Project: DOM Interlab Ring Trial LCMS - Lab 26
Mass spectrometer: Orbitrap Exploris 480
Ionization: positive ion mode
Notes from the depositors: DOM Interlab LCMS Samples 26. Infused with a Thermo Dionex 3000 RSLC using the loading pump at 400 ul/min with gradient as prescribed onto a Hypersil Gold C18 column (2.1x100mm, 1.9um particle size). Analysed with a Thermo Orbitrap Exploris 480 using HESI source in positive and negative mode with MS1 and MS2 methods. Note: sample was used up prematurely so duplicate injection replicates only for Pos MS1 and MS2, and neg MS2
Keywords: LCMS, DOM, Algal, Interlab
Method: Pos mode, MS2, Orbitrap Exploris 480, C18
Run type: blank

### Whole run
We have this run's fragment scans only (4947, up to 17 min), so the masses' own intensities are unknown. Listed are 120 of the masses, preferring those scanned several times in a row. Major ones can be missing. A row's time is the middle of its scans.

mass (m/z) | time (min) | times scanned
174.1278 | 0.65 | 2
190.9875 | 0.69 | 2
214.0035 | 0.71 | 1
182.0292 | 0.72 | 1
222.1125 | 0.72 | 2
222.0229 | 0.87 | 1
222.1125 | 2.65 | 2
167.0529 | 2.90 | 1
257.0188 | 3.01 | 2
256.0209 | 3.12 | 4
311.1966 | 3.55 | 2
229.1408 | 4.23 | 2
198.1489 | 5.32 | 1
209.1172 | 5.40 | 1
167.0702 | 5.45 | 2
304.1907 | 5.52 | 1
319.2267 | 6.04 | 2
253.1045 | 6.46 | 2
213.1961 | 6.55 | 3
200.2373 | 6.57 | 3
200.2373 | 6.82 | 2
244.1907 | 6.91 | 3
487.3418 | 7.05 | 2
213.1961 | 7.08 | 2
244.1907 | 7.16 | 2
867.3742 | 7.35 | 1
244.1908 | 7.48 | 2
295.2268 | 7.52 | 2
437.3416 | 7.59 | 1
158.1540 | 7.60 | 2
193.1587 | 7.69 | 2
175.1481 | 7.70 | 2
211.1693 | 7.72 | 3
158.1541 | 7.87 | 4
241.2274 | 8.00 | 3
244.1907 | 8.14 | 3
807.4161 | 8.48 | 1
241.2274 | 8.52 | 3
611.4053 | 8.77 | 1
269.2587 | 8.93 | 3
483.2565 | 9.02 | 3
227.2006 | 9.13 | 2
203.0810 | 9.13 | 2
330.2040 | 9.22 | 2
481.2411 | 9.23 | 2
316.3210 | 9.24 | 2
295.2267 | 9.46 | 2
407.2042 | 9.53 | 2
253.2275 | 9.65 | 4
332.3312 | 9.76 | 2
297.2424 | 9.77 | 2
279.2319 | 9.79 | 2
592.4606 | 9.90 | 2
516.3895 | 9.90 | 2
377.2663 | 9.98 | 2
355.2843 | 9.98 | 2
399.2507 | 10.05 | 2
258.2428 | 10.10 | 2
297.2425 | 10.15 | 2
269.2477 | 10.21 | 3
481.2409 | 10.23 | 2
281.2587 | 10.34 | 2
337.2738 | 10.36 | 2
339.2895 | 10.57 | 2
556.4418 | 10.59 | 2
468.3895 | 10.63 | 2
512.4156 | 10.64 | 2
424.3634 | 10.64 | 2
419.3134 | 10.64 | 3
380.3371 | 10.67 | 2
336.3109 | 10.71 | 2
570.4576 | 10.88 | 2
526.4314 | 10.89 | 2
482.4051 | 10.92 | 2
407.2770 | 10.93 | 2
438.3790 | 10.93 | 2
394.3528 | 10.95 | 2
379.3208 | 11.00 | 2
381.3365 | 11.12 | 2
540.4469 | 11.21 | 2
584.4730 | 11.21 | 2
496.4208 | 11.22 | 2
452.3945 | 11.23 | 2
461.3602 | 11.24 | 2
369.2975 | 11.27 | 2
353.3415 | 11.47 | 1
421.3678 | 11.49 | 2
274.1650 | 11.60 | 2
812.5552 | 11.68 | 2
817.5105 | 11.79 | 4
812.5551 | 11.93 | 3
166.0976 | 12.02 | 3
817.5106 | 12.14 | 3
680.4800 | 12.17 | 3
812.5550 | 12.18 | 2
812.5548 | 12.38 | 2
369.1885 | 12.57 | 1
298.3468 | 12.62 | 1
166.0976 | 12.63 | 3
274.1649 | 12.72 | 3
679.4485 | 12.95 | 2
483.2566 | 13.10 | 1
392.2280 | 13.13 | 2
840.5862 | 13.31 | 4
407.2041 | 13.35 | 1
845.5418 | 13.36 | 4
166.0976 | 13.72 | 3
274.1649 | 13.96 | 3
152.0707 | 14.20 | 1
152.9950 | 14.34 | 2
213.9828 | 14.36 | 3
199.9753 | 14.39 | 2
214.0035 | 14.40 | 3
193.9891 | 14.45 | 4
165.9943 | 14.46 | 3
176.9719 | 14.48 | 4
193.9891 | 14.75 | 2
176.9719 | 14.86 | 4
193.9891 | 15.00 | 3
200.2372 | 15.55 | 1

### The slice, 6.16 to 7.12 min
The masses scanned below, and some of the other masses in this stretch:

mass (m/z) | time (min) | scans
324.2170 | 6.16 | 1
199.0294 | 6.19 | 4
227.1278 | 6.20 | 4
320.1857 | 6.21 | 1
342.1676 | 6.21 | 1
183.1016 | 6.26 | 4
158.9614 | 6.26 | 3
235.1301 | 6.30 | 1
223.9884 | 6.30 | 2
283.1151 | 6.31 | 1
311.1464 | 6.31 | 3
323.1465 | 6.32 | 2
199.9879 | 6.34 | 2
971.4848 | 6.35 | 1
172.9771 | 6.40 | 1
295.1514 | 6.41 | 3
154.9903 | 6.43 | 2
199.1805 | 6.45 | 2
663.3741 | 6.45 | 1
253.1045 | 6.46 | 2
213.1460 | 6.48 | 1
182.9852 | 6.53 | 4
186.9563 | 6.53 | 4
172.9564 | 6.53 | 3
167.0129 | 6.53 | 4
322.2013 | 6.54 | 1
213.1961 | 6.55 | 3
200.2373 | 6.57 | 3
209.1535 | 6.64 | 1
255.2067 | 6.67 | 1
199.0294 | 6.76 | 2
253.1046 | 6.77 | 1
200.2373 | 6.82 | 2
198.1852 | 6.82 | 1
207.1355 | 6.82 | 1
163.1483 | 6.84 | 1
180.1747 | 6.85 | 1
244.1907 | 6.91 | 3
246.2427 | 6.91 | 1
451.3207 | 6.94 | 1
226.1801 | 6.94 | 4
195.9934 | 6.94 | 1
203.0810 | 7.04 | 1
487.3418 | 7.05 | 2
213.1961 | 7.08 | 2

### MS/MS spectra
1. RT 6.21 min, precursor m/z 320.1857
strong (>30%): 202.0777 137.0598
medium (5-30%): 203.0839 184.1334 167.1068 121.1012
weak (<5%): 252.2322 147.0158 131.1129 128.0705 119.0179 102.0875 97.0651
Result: Assigned product ions: 184.1334 C10H18NO2+, 167.1068 C10H15O2+, 137.0598 C8H9O2+, 121.1012 C9H13+. Ion C18H26NO4+, likely [M+H]+ of C18H25NO4; structure open.

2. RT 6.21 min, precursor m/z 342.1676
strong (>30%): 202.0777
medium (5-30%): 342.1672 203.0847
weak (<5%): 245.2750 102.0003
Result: Comes out with scan 1, and the two masses fit one molecule, C18H25NO4, as [M+H]+ there and [M+Na]+ here. The ion is then C18H25NNaO4+.

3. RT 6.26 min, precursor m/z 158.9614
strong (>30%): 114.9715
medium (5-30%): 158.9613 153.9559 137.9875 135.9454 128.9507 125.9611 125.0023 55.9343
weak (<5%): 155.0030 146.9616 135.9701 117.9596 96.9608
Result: Reads as salt cluster ion.

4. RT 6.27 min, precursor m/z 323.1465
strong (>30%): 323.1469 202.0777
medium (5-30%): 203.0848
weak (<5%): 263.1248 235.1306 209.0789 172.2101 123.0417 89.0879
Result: Ion formula probably C15H24NaO6+. The call may need more than this one scan. Much of the strong signal is not assigned to this ion.

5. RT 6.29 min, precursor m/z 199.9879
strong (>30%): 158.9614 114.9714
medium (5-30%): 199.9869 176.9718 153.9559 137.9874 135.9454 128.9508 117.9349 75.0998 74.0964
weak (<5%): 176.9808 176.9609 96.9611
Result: Reads as inorganic or metal-containing ion.

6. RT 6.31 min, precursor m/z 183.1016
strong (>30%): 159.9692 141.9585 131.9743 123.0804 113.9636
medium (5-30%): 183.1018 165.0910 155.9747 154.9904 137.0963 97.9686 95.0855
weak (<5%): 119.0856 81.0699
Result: Losses from the precursor: H2O to 165.0910, CH2O2 to 137.0963. Ion formula C10H15O3+; adduct and structure open. A better scan would help confirm this. Much of the strong signal is not assigned to this ion.

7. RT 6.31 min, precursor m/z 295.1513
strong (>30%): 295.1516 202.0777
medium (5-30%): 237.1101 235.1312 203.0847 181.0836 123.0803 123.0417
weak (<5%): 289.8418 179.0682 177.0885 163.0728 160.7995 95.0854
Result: Ion formula probably C14H24NaO5+. The call may need more than this one scan. Much of the strong signal is not assigned to this ion.

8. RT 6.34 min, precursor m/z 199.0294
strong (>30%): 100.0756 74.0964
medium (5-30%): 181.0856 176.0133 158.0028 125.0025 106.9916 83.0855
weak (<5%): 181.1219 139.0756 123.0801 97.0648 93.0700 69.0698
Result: No formula scored well. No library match.

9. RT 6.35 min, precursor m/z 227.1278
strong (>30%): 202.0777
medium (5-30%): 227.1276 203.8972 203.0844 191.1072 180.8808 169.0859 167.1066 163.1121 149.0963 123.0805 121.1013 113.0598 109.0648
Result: Fragment formulas: 169.0859 C9H13O3+, 121.1013 C9H13+. Ion C12H19O4+, likely [M+H]+ of C12H18O4; structure open. Much of the strong signal is not assigned to this ion.

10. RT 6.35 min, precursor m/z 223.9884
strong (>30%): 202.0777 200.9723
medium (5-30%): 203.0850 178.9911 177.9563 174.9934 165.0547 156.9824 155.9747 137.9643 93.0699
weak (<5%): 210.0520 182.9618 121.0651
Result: Reads as metal adduct ion.

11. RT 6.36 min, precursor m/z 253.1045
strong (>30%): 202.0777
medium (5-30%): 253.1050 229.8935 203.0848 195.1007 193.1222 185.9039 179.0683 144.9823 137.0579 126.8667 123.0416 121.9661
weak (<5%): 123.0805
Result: Ion formula probably C11H18NaO5+. The call may need more than this one scan. Much of the strong signal is not assigned to this ion.

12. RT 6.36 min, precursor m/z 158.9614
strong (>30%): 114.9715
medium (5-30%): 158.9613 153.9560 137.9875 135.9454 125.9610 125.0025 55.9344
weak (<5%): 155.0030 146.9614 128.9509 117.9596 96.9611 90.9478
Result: Reads as salt cluster ion.

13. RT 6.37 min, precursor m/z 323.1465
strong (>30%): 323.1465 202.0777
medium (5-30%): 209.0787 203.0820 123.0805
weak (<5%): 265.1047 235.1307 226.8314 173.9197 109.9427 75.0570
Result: Ion formula probably C15H24NaO6+. The call may need more than this one scan. Much of the strong signal is not assigned to this ion.

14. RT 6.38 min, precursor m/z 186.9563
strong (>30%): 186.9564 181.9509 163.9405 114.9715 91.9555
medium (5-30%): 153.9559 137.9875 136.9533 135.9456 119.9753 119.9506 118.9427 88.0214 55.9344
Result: Reads as inorganic or metal-containing ion.

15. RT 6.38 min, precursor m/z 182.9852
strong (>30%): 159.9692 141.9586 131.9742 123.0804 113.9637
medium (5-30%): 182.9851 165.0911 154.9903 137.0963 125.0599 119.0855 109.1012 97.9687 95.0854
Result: Losses from the precursor: CO to 154.9903. No formula scored well. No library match.

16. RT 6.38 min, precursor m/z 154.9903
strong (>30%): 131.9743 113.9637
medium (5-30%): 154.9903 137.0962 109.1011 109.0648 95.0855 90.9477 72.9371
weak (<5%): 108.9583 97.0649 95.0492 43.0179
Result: Reads as iron adduct ion (FeC4H7N2O+).

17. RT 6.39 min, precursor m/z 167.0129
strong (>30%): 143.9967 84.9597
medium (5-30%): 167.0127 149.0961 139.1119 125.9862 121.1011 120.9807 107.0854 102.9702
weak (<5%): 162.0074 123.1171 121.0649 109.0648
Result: Reads as inorganic or metal-containing ion.

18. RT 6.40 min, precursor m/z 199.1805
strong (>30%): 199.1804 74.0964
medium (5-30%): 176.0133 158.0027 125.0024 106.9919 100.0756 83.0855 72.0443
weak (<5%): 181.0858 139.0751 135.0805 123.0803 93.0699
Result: Tentatively 3-cyclohexyl-1,1-diethylurea, CCN(CC)C(=O)NC1CCCCC1 or a related isomer (C11H22N2O, [M+H]+). Likely class: Organic carbonic acids and derivatives.
Structure candidates for C11H22N2O [M+H]+, most likely first:
- 3-cyclohexyl-1,1-diethylurea, CCN(CC)C(=O)NC1CCCCC1 0.47
- something else 0.53

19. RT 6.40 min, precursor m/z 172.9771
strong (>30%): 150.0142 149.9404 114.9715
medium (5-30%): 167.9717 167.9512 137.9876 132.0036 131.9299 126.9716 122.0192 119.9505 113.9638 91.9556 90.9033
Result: Reads as inorganic or metal-containing ion.

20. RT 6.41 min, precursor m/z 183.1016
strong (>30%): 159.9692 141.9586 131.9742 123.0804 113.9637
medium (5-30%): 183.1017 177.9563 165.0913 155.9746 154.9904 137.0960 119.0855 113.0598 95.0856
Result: Losses from the precursor: H2O to 165.0913, CH2O2 to 137.0960. Ion formula C10H15O3+; adduct and structure open. A better scan would help confirm this. Much of the strong signal is not assigned to this ion.

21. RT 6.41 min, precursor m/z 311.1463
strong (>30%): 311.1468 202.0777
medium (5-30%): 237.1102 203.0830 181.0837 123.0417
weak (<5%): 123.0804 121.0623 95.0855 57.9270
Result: Ion formula probably C14H24NaO6+. The call may need more than this one scan. Much of the strong signal is not assigned to this ion.

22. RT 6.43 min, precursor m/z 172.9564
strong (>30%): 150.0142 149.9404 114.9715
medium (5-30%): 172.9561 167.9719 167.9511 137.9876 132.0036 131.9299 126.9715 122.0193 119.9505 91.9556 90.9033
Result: Reads as inorganic or metal-containing ion.

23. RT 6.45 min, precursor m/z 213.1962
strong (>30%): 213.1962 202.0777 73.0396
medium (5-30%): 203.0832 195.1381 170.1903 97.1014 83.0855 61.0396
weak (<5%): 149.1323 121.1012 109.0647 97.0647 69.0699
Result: Fragment formulas: 97.1014 C7H13+, 73.0396 C2H5N2O+. Ion C12H25N2O+, likely [M+H]+ of C12H24N2O; structure open.
Structure candidates for C12H24N2O [M+H]+, most likely first:
- 4,4-ditert-butyl-1,3-diazinan-2-one, CC(C)(C)C1(C(C)(C)C)CCNC(=O)N1 0.05
- 4-ethyl-4-(3-methylpentyl)-1,3-diazinan-2-one, CCC(C)CCC1(CC)CCNC(=O)N1 0.04
- 5,5-bis(2-methylpropyl)-1,3-diazinan-2-one, CC(C)CC1(CC(C)C)CNC(=O)NC1 0.03
- something else 0.88

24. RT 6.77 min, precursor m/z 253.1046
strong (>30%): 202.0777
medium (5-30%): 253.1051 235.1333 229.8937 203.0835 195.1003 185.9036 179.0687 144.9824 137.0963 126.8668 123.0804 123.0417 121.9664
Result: Ion formula probably C11H18NaO5+. This ion alone may not settle the call. Much of the strong signal is not assigned to this ion.

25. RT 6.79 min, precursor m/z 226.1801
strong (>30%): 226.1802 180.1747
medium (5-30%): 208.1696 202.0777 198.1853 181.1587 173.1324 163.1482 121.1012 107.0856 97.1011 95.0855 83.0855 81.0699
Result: Assigned ions: 180.1747 C12H22N+, 163.1482 C12H19+, 83.0855 C6H11+, 81.0699 C6H9+. Ion formula C13H24NO2+; adduct and structure open.

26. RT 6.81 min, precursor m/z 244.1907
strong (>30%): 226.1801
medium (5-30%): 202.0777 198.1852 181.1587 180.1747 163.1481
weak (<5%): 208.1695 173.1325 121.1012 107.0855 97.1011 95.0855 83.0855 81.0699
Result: Peaks explained: 226.1801 C13H24NO2+, 198.1852 C12H24NO+, 181.1587 C12H21O+, 180.1747 C12H22N+, 163.1481 C12H19+, 81.0699 C6H9+. Ion C13H26NO3+, likely [M+H]+ of C13H25NO3; structure open. Likely class: Fatty Acyls.
Structure candidates for C13H25NO3 [M+H]+, most likely first:
- 13-amino-13-oxotridecanoic acid, NC(=O)CCCCCCCCCCCC(=O)O (in silico) 0.21
- something else 0.79

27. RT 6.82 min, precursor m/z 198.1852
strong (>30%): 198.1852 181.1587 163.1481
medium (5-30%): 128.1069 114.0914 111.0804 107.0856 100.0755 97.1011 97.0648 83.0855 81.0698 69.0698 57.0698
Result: Assigned ions: 181.1587 C12H21O+, 163.1481 C12H19+. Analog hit: 12-Hydroxy lauric acid | O=C(O)CCCCCCCCCCCO | [M+H-H2O]+ | delta -0.9840 | +HN -O. That gives C12H24NO+. Suggests O replaced by NH (such as acid to amide).

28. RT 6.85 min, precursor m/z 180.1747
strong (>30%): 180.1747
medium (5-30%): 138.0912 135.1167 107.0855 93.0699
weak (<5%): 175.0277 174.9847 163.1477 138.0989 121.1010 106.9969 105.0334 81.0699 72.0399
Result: Losses from the precursor: NH3 to 163.1477, C2H7N to 135.1167, C3H9N to 121.1010. Ion formula C12H22N+; adduct and structure open.

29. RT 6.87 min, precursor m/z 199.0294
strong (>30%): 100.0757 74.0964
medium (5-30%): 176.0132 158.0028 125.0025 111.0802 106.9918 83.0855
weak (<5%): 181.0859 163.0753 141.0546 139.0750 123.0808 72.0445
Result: No formula scored well. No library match.

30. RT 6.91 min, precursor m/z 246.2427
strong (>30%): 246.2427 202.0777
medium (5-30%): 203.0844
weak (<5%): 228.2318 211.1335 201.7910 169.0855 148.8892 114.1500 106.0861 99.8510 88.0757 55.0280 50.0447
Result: Ion formula probably C14H32NO2+. The call may need more than this one scan.

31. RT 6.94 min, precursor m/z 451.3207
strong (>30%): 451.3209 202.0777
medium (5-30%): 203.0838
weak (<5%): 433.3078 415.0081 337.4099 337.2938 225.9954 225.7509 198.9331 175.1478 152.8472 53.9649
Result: Formula candidates: C30H43O3+, score 0.79. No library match.

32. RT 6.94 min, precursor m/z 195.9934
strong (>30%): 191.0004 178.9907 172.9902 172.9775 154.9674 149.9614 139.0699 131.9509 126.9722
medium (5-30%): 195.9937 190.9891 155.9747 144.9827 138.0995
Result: Reads as inorganic or metal-containing ion.

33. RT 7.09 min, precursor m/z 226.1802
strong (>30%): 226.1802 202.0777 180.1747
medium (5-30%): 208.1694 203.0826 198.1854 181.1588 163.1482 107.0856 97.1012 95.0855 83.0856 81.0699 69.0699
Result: Losses from the precursor: CO to 198.1854, CH2O2 to 180.1747. Fragments: 180.1747 C12H22N+, 163.1482 C12H19+, 81.0699 C6H9+. Ion formula C13H24NO2+; adduct and structure open.

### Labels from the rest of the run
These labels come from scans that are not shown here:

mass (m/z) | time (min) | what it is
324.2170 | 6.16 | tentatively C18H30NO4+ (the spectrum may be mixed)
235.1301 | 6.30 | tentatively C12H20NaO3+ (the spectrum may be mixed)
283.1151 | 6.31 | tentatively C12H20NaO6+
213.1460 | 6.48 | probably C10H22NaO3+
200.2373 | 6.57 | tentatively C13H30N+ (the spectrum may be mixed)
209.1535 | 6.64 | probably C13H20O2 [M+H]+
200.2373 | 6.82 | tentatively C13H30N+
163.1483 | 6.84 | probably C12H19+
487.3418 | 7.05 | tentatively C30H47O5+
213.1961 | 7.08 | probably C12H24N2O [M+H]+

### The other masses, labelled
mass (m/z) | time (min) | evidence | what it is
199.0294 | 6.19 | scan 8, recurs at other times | unknown (perhaps background, or a peak's tail)
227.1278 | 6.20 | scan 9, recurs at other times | probably C12H18O4 [M+H]+ (the spectrum may be mixed) (perhaps background, or a peak's tail)
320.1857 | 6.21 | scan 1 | probably C18H25NO4 [M+H]+
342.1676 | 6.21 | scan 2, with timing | probably [M+Na]+ of the molecule that gives 320.1857 (C18H25NO4)
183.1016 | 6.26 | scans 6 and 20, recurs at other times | probably C10H15O3+ (the spectrum may be mixed) (perhaps background, or a peak's tail)
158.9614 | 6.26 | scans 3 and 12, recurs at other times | probably a salt cluster ion (perhaps background, or a peak's tail)
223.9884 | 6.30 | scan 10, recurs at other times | probably a metal adduct ion (perhaps background, or a peak's tail)
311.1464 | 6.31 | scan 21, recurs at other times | tentatively C14H24NaO6+ (the spectrum may be mixed) (perhaps background, or a peak's tail)
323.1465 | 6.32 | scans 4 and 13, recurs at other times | tentatively C15H24NaO6+ (the spectrum may be mixed) (perhaps background, or a peak's tail)
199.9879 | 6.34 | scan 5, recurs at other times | probably an inorganic or metal-containing ion (perhaps background, or a peak's tail)
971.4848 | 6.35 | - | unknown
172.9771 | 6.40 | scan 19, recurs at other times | probably an inorganic or metal-containing ion (perhaps background, or a peak's tail)
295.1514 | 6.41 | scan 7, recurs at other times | tentatively C14H24NaO5+ (the spectrum may be mixed) (perhaps background, or a peak's tail)
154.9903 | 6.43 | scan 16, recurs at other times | probably an iron adduct ion (perhaps background, or a peak's tail)
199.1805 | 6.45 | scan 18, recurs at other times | tentatively 3-cyclohexyl-1,1-diethylurea or an isomer, C11H22N2O [M+H]+ (perhaps background, or a peak's tail)
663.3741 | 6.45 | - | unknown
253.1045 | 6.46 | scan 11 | tentatively C11H18NaO5+ (the spectrum may be mixed)
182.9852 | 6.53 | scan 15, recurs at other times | unknown (perhaps background, or a peak's tail)
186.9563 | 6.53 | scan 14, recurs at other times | probably an inorganic or metal-containing ion (perhaps background, or a peak's tail)
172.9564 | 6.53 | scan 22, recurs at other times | probably an inorganic or metal-containing ion (perhaps background, or a peak's tail)
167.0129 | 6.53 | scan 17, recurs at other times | probably an inorganic or metal-containing ion (perhaps background, or a peak's tail)
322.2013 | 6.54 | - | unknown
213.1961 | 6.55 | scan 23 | probably C12H24N2O [M+H]+
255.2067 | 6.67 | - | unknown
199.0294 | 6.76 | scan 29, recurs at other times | unknown (perhaps background, or a peak's tail)
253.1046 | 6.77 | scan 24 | tentatively C11H18NaO5+ (the spectrum may be mixed)
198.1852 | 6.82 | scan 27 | C12H24NO+
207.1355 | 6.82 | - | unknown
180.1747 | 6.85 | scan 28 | probably C12H22N+
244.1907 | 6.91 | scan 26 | probably C13H25NO3 [M+H]+
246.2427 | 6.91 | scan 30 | tentatively C14H32NO2+
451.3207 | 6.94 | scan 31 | unknown
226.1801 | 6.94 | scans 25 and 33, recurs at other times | C13H24NO2+ (perhaps background, or a peak's tail)
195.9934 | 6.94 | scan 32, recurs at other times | probably an inorganic or metal-containing ion (perhaps background, or a peak's tail)
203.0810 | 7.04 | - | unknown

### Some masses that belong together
- At 6.21 min, 2 masses probably come from one molecule, C18H25NO4: 320.1857 [M+H]+ and 342.1676 [M+Na]+.